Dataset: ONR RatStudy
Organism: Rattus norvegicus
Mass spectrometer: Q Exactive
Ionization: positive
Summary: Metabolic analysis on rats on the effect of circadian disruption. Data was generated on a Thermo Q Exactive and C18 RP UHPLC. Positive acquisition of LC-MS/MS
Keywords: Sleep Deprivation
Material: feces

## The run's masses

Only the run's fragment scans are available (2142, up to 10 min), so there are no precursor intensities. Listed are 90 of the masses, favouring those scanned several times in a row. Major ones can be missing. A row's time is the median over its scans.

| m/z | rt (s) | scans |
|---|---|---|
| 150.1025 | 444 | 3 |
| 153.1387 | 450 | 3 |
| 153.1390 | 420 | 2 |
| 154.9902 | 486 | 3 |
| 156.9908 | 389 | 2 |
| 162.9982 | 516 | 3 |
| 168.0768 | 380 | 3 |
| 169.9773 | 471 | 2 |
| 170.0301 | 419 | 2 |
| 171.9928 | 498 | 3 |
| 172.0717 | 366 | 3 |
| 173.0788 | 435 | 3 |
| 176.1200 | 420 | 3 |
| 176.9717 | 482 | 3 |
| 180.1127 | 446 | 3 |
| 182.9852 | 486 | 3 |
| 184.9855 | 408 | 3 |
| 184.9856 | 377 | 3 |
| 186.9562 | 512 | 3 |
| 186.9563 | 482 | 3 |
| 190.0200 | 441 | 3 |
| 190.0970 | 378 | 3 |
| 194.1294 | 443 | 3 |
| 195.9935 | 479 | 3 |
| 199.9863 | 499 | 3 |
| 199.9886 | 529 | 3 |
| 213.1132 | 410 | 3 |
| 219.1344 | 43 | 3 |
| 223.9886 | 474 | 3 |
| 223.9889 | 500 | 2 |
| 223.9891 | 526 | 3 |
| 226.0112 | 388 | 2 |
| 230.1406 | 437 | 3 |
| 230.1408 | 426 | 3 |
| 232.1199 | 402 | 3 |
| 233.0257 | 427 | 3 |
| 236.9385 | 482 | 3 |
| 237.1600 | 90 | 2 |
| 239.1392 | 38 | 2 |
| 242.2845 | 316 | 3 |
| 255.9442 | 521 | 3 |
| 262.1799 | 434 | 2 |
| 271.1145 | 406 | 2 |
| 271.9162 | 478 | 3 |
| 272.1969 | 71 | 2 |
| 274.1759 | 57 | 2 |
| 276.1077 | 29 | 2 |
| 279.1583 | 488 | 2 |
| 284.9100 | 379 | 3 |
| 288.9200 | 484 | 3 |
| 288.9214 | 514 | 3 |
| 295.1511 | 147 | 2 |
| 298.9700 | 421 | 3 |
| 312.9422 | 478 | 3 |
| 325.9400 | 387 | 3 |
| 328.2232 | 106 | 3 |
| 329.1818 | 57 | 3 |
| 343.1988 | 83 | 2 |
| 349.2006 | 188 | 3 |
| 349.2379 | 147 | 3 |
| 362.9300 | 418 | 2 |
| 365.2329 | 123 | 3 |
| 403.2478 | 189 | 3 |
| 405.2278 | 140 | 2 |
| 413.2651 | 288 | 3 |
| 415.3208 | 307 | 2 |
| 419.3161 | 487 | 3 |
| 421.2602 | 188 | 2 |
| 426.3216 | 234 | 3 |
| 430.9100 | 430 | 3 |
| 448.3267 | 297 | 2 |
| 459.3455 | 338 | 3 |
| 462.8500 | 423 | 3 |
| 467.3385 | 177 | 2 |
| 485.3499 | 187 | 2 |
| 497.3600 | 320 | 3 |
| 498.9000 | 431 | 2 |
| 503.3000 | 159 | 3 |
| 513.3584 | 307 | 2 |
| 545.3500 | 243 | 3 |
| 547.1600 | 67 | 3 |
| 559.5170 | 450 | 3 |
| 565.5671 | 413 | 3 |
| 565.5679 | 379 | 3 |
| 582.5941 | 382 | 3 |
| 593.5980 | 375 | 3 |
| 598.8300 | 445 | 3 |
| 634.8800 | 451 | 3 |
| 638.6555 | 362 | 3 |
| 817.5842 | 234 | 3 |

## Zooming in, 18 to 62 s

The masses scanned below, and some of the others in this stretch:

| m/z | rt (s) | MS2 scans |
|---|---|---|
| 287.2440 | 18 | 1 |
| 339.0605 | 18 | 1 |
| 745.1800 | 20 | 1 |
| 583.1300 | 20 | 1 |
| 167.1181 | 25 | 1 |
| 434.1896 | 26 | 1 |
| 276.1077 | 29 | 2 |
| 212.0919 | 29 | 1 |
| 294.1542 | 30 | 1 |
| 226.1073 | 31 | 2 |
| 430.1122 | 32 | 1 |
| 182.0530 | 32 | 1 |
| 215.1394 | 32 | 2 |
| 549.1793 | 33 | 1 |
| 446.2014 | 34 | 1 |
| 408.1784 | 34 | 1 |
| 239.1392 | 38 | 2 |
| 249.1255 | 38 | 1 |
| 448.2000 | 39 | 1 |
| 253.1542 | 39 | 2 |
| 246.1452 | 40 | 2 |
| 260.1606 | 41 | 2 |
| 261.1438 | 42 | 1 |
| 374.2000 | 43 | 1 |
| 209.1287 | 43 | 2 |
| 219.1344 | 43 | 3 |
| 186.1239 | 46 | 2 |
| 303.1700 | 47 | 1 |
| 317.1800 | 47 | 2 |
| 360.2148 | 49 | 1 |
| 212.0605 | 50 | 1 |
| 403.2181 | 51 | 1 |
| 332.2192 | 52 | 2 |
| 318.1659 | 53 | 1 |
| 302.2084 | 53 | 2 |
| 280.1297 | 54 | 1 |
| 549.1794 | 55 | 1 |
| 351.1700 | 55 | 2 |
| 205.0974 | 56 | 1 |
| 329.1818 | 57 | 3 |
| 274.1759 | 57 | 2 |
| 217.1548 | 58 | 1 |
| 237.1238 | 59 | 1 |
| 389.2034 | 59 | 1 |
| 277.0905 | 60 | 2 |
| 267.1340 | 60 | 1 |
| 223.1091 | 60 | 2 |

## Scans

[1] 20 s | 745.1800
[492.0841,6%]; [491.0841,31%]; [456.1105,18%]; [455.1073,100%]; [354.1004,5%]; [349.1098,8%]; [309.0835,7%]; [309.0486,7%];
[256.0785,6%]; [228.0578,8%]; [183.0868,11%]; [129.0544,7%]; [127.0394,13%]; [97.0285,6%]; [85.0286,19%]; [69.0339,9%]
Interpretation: Fragments with one fitting formula: 127.0394 C6H7O3+, 85.0286 C4H5O2+, 69.0339 C4H5O+.

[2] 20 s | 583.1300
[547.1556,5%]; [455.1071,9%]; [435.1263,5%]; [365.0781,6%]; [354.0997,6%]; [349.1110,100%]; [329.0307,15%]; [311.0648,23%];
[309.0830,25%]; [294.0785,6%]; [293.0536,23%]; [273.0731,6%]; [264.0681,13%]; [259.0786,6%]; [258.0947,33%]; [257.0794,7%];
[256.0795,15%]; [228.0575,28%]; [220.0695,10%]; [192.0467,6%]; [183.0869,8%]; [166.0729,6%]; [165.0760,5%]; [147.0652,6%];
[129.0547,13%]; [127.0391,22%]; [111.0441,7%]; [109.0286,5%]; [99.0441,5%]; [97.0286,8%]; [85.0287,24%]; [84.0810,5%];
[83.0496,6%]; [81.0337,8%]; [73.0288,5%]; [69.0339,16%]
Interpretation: Fragments with one fitting formula: 85.0287 C4H5O2+, 84.0810 C5H10N+, 83.0496 C5H7O+, 81.0337 C5H5O+, 73.0288 C3H5O2+, 69.0339 C4H5O+.

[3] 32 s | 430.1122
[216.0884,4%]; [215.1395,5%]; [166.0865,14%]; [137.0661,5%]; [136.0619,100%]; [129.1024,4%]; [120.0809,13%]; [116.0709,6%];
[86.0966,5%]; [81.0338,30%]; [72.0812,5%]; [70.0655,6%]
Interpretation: Ion formula probably C15H21N5O8P+. (p = 0.70).
Peak formulas, by exact mass:
- 216.0884 C10H10N5O+
- 166.0865 C9H12NO2+
- 136.0619 C5H6N5+
- 129.1024 C6H13N2O+
- 120.0809 C8H10N+
- 116.0709 C5H10NO2+
- 86.0966 C5H12N+
- 81.0338 C5H5O+
- 72.0812 C4H10N+
- 70.0655 C4H8N+

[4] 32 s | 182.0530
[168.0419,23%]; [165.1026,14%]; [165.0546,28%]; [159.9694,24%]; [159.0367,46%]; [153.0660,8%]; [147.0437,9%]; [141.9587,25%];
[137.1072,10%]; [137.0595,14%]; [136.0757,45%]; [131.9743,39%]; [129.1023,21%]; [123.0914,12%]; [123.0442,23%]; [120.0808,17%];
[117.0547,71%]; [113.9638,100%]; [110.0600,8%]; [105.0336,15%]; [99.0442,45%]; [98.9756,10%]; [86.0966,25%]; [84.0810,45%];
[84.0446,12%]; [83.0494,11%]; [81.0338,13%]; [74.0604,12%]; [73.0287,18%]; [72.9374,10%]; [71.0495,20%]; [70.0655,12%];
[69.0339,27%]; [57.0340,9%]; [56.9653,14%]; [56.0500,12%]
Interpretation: Fragments with one fitting formula: 117.0547 C5H9O3+, 84.0446 C4H6NO+, 74.0604 C3H8NO+, 73.0287 C3H5O2+, 57.0340 C3H5O+, 56.0500 C3H6N+.

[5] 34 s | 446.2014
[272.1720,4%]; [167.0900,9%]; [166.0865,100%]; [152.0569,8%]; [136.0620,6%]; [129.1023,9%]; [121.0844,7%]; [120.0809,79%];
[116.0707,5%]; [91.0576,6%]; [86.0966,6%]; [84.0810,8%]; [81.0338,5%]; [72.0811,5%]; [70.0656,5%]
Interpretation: Fragments with one fitting formula: 120.0809 C8H10N+, 116.0707 C5H10NO2+, 86.0966 C5H12N+, 84.0810 C5H10N+, 81.0338 C5H5O+, 72.0811 C4H10N+. Commonly read as 120.0809 (phenylalanine immonium), though other structures fit.

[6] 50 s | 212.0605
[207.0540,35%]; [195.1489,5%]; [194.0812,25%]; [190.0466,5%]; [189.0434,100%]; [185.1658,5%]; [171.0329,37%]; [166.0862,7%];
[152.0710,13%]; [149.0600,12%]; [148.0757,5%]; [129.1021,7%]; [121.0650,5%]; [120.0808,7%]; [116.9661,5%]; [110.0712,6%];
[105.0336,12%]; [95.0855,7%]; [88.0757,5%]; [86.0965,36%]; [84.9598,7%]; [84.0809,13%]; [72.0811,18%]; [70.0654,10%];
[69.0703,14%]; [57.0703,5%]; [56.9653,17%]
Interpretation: Fragments with one fitting formula: 152.0710 C8H10NO2+, 120.0808 C8H10N+, 88.0757 C4H10NO+, 86.0965 C5H12N+, 84.0809 C5H10N+, 72.0811 C4H10N+, 70.0654 C4H8N+, 69.0703 C5H9+. Commonly read as 86.0965 (leucine or isoleucine immonium), though other structures fit.

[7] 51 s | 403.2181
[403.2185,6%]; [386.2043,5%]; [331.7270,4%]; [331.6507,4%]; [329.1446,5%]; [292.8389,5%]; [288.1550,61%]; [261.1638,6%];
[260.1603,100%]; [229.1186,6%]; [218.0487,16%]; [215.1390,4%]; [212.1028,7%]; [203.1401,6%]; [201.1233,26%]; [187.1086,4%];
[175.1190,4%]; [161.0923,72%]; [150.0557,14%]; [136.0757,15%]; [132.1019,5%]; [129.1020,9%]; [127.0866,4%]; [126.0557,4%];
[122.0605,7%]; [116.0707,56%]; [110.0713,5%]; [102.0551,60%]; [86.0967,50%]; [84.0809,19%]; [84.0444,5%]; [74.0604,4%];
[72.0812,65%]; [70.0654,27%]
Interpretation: Ion C17H31N4O7+, likely [M+H]+ of C17H30N4O7; structure open. (p = 0.91). Likely class: Carboxylic acids and derivatives.
Chance of each structure for C17H30N4O7 [M+H]+:
- CC(C)C(NC(=O)C(NC(=O)C(N)CO)C(C)O)C(=O)N1CCCC1C(=O)O (in silico) (7%)
- CCC(C)C(NC(=O)C(CO)NC(=O)C(N)CO)C(=O)N1CCCC1C(=O)O (5%)
- CC(C)C(NC(=O)C(CO)NC(=O)C(N)C(C)O)C(=O)N1CCCC1C(=O)O (in silico) (3%)
- something else (85%)
Peak formulas, by exact mass:
- 403.2185 precursor
- 329.1446 C13H21N4O6+
- 288.1550 C12H22N3O5+
- 260.1603 C11H22N3O4+
- 229.1186 C10H17N2O4+
- 215.1390 C10H19N2O3+
- 212.1028 C9H14N3O3+
- 203.1401 C9H19N2O3+
- 201.1233 C9H17N2O3+
- 187.1086 C8H15N2O3+
- 175.1190 C6H15N4O2+
- 161.0923 C6H13N2O3+
- 150.0557 C8H8NO2+
- 136.0757 C8H10NO+
- 132.1019 C6H14NO2+
- 129.1020 C6H13N2O+
- 127.0866 C6H11N2O+
- 126.0557 C6H8NO2+
- 122.0605 C7H8NO+
- 116.0707 C5H10NO2+
- 110.0713 C5H8N3+
- 102.0551 C4H8NO2+
- 86.0967 C5H12N+
- 84.0809 C5H10N+
- 84.0444 C4H6NO+
- 74.0604 C3H8NO+
- 72.0812 C4H10N+
- 70.0654 C4H8N+

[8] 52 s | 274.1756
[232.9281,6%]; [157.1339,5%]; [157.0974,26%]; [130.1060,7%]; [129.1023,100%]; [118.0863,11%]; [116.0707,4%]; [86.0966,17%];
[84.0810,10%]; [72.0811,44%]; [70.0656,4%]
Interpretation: Ion C12H24N3O4+, likely [M+H]+ of C12H23N3O4; structure open. (p = 0.97).
Chance of each structure for C12H23N3O4 [M+H]+:
- Gly-Val-Val, CC(C)C(NC(=O)C(NC(=O)CN)C(C)C)C(=O)O (45%)
- Val-Gly-Val, CC(C)C(N)C(=O)NCC(=O)NC(C(=O)O)C(C)C (5%)
- something else (50%)
Peak formulas, by exact mass:
- 157.1339 C8H17N2O+
- 157.0974 C7H13N2O2+
- 129.1023 C6H13N2O+
- 118.0863 C5H12NO2+
- 116.0707 C5H10NO2+
- 86.0966 C5H12N+
- 84.0810 C5H10N+
- 72.0811 C4H10N+
- 70.0656 C4H8N+

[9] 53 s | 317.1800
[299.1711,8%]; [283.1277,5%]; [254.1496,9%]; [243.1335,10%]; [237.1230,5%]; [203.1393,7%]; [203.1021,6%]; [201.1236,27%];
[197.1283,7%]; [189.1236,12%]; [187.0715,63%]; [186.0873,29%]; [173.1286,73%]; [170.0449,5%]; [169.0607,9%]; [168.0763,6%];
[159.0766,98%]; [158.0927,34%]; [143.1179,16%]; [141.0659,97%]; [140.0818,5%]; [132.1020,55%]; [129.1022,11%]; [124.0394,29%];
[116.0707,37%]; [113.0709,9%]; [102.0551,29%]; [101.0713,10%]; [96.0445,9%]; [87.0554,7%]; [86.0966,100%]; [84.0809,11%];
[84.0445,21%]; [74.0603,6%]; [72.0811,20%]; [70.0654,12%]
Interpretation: Ion C13H25N4O5+, likely [M+H]+ of C13H24N4O5; structure open. (p = 0.99).
Chance of each structure for C13H24N4O5 [M+H]+:
- Gln-Gly-Leu, CC(C)CC(NC(=O)CNC(=O)C(N)CCC(N)=O)C(=O)O (5%)
- Gln-Gly-Ile, CCC(C)C(NC(=O)CNC(=O)C(N)CCC(N)=O)C(=O)O (5%)
- something else (90%)
Peak formulas, by exact mass:
- 299.1711 C13H23N4O4+
- 254.1496 C12H20N3O3+
- 243.1335 C11H19N2O4+
- 237.1230 C12H17N2O3+
- 203.1393 C9H19N2O3+
- 203.1021 C8H15N2O4+
- 201.1236 C9H17N2O3+
- 197.1283 C10H17N2O2+
- 189.1236 C8H17N2O3+
- 187.0715 C7H11N2O4+
- 186.0873 C7H12N3O3+
- 173.1286 C8H17N2O2+
- 170.0449 C7H8NO4+
- 169.0607 C7H9N2O3+
- 168.0763 C7H10N3O2+
- 159.0766 C6H11N2O3+
- 158.0927 C6H12N3O2+
- 143.1179 C7H15N2O+
- 141.0659 C6H9N2O2+
- 140.0818 C6H10N3O+
- 132.1020 C6H14NO2+
- 129.1022 C6H13N2O+
- 124.0394 C6H6NO2+
- 116.0707 C5H10NO2+
- 113.0709 C5H9N2O+
- 102.0551 C4H8NO2+
- 101.0713 C4H9N2O+
- 96.0445 C5H6NO+
- 87.0554 C3H7N2O+
- 86.0966 C5H12N+
- 84.0809 C5H10N+
- 84.0445 C4H6NO+
- 74.0603 C3H8NO+
- 72.0811 C4H10N+
- 70.0654 C4H8N+

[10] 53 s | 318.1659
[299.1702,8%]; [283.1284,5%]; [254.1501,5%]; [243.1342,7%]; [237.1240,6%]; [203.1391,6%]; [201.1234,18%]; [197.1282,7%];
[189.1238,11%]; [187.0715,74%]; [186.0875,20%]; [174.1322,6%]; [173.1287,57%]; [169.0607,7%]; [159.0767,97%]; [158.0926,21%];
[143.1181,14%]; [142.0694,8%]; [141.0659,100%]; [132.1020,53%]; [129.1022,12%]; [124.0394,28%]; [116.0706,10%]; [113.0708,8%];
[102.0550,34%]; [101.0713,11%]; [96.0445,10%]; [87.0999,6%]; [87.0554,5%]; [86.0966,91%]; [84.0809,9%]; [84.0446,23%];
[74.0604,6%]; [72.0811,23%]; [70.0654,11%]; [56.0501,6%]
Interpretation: Ion C13H24N3O6+, likely [M+H]+ of C13H23N3O6; structure open. (p = 0.99).
Peak formulas, by exact mass:
- 283.1284 C13H19N2O5+
- 254.1501 C12H20N3O3+
- 243.1342 C11H19N2O4+
- 237.1240 C12H17N2O3+
- 203.1391 C9H19N2O3+
- 201.1234 C9H17N2O3+
- 197.1282 C10H17N2O2+
- 189.1238 C8H17N2O3+
- 187.0715 C7H11N2O4+
- 186.0875 C7H12N3O3+
- 173.1287 C8H17N2O2+
- 169.0607 C7H9N2O3+
- 159.0767 C6H11N2O3+
- 158.0926 C6H12N3O2+
- 143.1181 C7H15N2O+
- 141.0659 C6H9N2O2+
- 132.1020 C6H14NO2+
- 129.1022 C6H13N2O+
- 124.0394 C6H6NO2+
- 116.0706 C5H10NO2+
- 113.0708 C5H9N2O+
- 102.0550 C4H8NO2+
- 101.0713 C4H9N2O+
- 96.0445 C5H6NO+
- 87.0554 C3H7N2O+
- 86.0966 C5H12N+
- 84.0809 C5H10N+
- 84.0446 C4H6NO+
- 74.0604 C3H8NO+
- 72.0811 C4H10N+
- 70.0654 C4H8N+
- 56.0501 C3H6N+

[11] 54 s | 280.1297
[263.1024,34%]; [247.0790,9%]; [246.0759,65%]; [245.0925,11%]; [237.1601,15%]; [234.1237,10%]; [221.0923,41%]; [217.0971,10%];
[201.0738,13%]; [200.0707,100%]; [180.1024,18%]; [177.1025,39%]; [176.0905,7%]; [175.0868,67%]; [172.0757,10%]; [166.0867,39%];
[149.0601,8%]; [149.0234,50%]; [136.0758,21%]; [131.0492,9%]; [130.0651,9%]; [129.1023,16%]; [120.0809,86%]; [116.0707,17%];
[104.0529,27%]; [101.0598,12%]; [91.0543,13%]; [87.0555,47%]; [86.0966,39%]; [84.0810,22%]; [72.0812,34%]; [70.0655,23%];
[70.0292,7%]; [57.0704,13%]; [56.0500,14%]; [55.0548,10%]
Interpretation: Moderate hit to asparaginyl-phenylalanine, NC(=O)CC(N)C(=O)NC(Cc1ccccc1)C(=O)O; C13H17N3O4 as [M+H]+. The formula is firmer than the structure. Class: Carboxylic acids and derivatives.
Peak formulas, by exact mass:
- 263.1024 C13H15N2O4+
- 245.0925 C13H13N2O3+
- 234.1237 C12H16N3O2+
- 221.0923 C11H13N2O3+
- 217.0971 C12H13N2O2+
- 200.0707 C12H10NO2+
- 177.1025 C10H13N2O+
- 175.0868 C10H11N2O+
- 172.0757 C11H10NO+
- 166.0867 C9H12NO2+
- 149.0601 C9H9O2+
- 149.0234 C8H5O3+
- 131.0492 C9H7O+
- 130.0651 C9H8N+
- 120.0809 C8H10N+
- 91.0543 C7H7+
- 87.0555 C3H7N2O+
- 86.0966 C5H12N+
- 84.0810 C5H10N+
- 72.0812 C4H10N+
- 70.0655 C4H8N+
- 70.0292 C3H4NO+

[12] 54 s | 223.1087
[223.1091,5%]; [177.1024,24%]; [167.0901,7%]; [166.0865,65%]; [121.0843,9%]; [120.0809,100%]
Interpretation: Glycyl-L-phenylalanine, C11H14N2O3, [M+H]+, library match (level 2). SMILES NCC(=O)NC(Cc1ccccc1)C(=O)O Isomers are not excluded. Belongs to Carboxylic acids and derivatives.
Peak formulas, by exact mass:
- 223.1091 precursor
- 177.1024 C10H13N2O+
- 166.0865 C9H12NO2+
- 120.0809 C8H10N+ phenylalanine immonium

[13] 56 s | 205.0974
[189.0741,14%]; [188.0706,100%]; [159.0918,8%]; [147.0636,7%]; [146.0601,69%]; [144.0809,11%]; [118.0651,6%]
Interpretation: [M+H]+, C11H12N2O2, NC(Cc1c[nH]c2ccccc12)C(=O)O, Tryptophan [level 2] The spectrum does not separate it from O=C(O)CNCc1c[nH]c2ccccc12. Compound class: Indoles and derivatives.
Peak formulas, by exact mass:
- 188.0706 C11H10NO2+
- 159.0918 C10H11N2+
- 146.0601 C9H8NO+
- 144.0809 C10H10N+
- 118.0651 C8H8N+

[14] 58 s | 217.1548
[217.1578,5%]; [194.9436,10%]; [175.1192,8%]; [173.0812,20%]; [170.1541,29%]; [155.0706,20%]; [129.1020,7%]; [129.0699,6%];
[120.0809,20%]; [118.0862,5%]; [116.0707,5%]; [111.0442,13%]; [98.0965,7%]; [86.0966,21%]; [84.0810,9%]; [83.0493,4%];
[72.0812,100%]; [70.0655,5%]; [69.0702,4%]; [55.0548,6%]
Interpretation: Ion C10H21N2O3+, likely [M+H]+ of C10H20N2O3; structure open. (p = 0.97). Likely class: Carboxylic acids and derivatives.
Peak formulas, by exact mass:
- 129.1020 C6H13N2O+
- 120.0809 C8H10N+
- 118.0862 C5H12NO2+
- 116.0707 C5H10NO2+
- 111.0442 C6H7O2+
- 98.0965 C6H12N+
- 86.0966 C5H12N+
- 84.0810 C5H10N+
- 83.0493 C5H7O+
- 72.0812 C4H10N+
- 70.0655 C4H8N+
- 69.0702 C5H9+
- 55.0548 C4H7+

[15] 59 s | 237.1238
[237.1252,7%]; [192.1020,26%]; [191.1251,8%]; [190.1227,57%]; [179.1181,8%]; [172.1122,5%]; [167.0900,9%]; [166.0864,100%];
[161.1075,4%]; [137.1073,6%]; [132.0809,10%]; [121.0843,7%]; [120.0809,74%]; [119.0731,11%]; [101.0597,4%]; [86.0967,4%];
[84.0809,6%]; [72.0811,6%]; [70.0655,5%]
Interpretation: Ion C12H17N2O3+, likely [M+H]+ of C12H16N2O3; structure open. (p = 0.94). Likely class: Carboxylic acids and derivatives.
Peak formulas, by exact mass:
- 237.1252 precursor
- 192.1020 C11H14NO2+
- 179.1181 C10H15N2O+
- 166.0864 C9H12NO2+
- 161.1075 C10H13N2+
- 137.1073 C8H13N2+
- 132.0809 C9H10N+
- 120.0809 C8H10N+
- 119.0731 C8H9N+•
- 101.0597 C5H9O2+
- 86.0967 C5H12N+
- 84.0809 C5H10N+
- 72.0811 C4H10N+
- 70.0655 C4H8N+

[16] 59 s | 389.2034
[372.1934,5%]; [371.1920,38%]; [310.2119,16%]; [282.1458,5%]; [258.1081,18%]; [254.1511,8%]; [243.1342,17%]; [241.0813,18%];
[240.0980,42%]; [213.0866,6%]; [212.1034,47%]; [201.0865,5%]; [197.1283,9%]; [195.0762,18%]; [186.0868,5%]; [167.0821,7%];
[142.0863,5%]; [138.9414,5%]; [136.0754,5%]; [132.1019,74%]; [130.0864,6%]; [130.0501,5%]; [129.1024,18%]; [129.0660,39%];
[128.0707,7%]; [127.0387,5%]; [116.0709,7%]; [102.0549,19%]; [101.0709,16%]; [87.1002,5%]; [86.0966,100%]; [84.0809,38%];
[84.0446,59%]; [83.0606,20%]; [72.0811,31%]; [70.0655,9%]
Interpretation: Ion C16H29N4O7+, likely [M+H]+ of C16H28N4O7; structure open. (p = 0.98). Likely class: Carboxylic acids and derivatives.
Chance of each structure for C16H28N4O7 [M+H]+:
- Gln-Glu-Leu, CC(C)CC(NC(=O)C(CCC(=O)O)NC(=O)C(N)CCC(N)=O)C(=O)O (34%)
- Gln-Glu-Ile, CCC(C)C(NC(=O)C(CCC(=O)O)NC(=O)C(N)CCC(N)=O)C(=O)O (9%)
- Glu-Gln-Leu, CC(C)CC(NC(=O)C(CCC(N)=O)NC(=O)C(N)CCC(=O)O)C(=O)O (8%)
- something else (49%)
Peak formulas, by exact mass:
- 371.1920 C16H27N4O6+
- 282.1458 C13H20N3O4+
- 258.1081 C10H16N3O5+
- 254.1511 C12H20N3O3+
- 243.1342 C11H19N2O4+
- 241.0813 C10H13N2O5+
- 240.0980 C10H14N3O4+
- 213.0866 C9H13N2O4+
- 212.1034 C9H14N3O3+
- 201.0865 C8H13N2O4+
- 197.1283 C10H17N2O2+
- 195.0762 C9H11N2O3+
- 186.0868 C7H12N3O3+
- 167.0821 C8H11N2O2+
- 142.0863 C7H12NO2+
- 136.0754 C8H10NO+
- 132.1019 C6H14NO2+
- 130.0864 C6H12NO2+
- 130.0501 C5H8NO3+
- 129.1024 C6H13N2O+
- 129.0660 C5H9N2O2+
- 128.0707 C6H10NO2+
- 127.0387 C6H7O3+
- 116.0709 C5H10NO2+
- 102.0549 C4H8NO2+
- 101.0709 C4H9N2O+
- 86.0966 C5H12N+
- 84.0809 C5H10N+
- 84.0446 C4H6NO+
- 83.0606 C4H7N2+
- 72.0811 C4H10N+
- 70.0655 C4H8N+

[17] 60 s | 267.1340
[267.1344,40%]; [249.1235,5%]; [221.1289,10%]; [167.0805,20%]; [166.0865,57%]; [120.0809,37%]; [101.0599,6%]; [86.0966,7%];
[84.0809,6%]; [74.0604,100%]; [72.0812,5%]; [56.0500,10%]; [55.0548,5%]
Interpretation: Neutral formula C13H18N2O4 ([M+H]+); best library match H-Thr-Phe-OH, SMILES CC(O)C(N)C(=O)NC(Cc1ccccc1)C(=O)O. No standard was run, so an isomer is possible. Belongs to Organic acids and derivatives / Carboxylic acids and derivatives.
Peak formulas, by exact mass:
- 267.1344 precursor
- 249.1235 C13H17N2O3+
- 221.1289 C12H17N2O2+
- 166.0865 C9H12NO2+
- 120.0809 C8H10N+ phenylalanine immonium
- 86.0966 C5H12N+
- 84.0809 C5H10N+
- 74.0604 C3H8NO+
- 72.0812 C4H10N+
- 56.0500 C3H6N+

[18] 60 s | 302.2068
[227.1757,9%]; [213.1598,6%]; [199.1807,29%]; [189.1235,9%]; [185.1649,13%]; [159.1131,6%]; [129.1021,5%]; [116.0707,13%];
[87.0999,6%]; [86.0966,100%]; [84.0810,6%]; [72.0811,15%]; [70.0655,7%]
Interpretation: Ion C14H28N3O4+, likely [M+H]+ of C14H27N3O4; structure open. (p = 1.00).
Peak formulas, by exact mass:
- 227.1757 C12H23N2O2+
- 213.1598 C11H21N2O2+
- 199.1807 C11H23N2O+
- 189.1235 C8H17N2O3+
- 185.1649 C10H21N2O+
- 159.1131 C7H15N2O2+
- 129.1021 C6H13N2O+
- 116.0707 C5H10NO2+
- 86.0966 C5H12N+
- 84.0810 C5H10N+
- 72.0811 C4H10N+
- 70.0655 C4H8N+

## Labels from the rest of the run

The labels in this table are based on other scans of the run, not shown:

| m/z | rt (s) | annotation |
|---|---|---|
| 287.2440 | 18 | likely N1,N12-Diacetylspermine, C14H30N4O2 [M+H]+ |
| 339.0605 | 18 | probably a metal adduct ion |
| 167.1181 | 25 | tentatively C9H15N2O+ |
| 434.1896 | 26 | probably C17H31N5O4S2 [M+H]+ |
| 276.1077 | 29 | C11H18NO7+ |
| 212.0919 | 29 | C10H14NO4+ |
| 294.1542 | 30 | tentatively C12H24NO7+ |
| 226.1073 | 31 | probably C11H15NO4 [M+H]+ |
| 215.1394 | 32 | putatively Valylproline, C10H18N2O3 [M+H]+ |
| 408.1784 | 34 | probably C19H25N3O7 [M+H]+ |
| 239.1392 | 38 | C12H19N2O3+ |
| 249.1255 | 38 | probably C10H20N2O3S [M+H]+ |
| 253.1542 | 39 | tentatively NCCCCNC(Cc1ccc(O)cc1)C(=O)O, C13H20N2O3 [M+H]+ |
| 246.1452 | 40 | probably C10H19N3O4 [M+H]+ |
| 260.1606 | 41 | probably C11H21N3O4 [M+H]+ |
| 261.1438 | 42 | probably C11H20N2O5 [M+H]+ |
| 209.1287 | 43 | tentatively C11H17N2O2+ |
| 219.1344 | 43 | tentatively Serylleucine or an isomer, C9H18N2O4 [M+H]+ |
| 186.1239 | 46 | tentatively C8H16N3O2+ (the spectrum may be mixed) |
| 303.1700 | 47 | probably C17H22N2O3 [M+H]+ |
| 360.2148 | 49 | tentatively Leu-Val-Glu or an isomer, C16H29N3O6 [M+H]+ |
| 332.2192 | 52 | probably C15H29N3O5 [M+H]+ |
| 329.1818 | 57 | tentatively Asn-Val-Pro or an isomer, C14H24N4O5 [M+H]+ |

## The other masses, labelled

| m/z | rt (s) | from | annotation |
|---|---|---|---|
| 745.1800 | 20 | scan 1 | unknown |
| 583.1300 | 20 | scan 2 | unknown |
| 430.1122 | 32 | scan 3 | tentatively C15H21N5O8P+ |
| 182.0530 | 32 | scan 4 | unknown |
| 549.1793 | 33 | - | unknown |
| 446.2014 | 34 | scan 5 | unknown |
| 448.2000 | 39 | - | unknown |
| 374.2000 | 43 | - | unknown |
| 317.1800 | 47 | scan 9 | probably C13H24N4O5 [M+H]+ |
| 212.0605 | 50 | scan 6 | unknown |
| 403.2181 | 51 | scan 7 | probably C17H30N4O7 [M+H]+ |
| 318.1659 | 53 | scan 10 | probably C13H23N3O6 [M+H]+ |
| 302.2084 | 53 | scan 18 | probably C14H27N3O4 [M+H]+ |
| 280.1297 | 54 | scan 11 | tentatively asparaginyl-phenylalanine or an isomer, C13H17N3O4 [M+H]+ |
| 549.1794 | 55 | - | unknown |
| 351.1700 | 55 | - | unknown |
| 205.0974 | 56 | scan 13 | putatively Tryptophan or an isomer, C11H12N2O2 [M+H]+ |
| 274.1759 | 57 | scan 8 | probably C12H23N3O4 [M+H]+ |
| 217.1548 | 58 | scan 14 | probably C10H20N2O3 [M+H]+ |
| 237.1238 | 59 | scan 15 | probably C12H16N2O3 [M+H]+ |
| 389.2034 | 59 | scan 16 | probably C16H28N4O7 [M+H]+ |
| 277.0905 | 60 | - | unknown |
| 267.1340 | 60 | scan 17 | putatively H-Thr-Phe-OH, C13H18N2O4 [M+H]+ |
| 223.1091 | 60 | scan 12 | putatively Glycyl-L-phenylalanine, C11H14N2O3 [M+H]+ |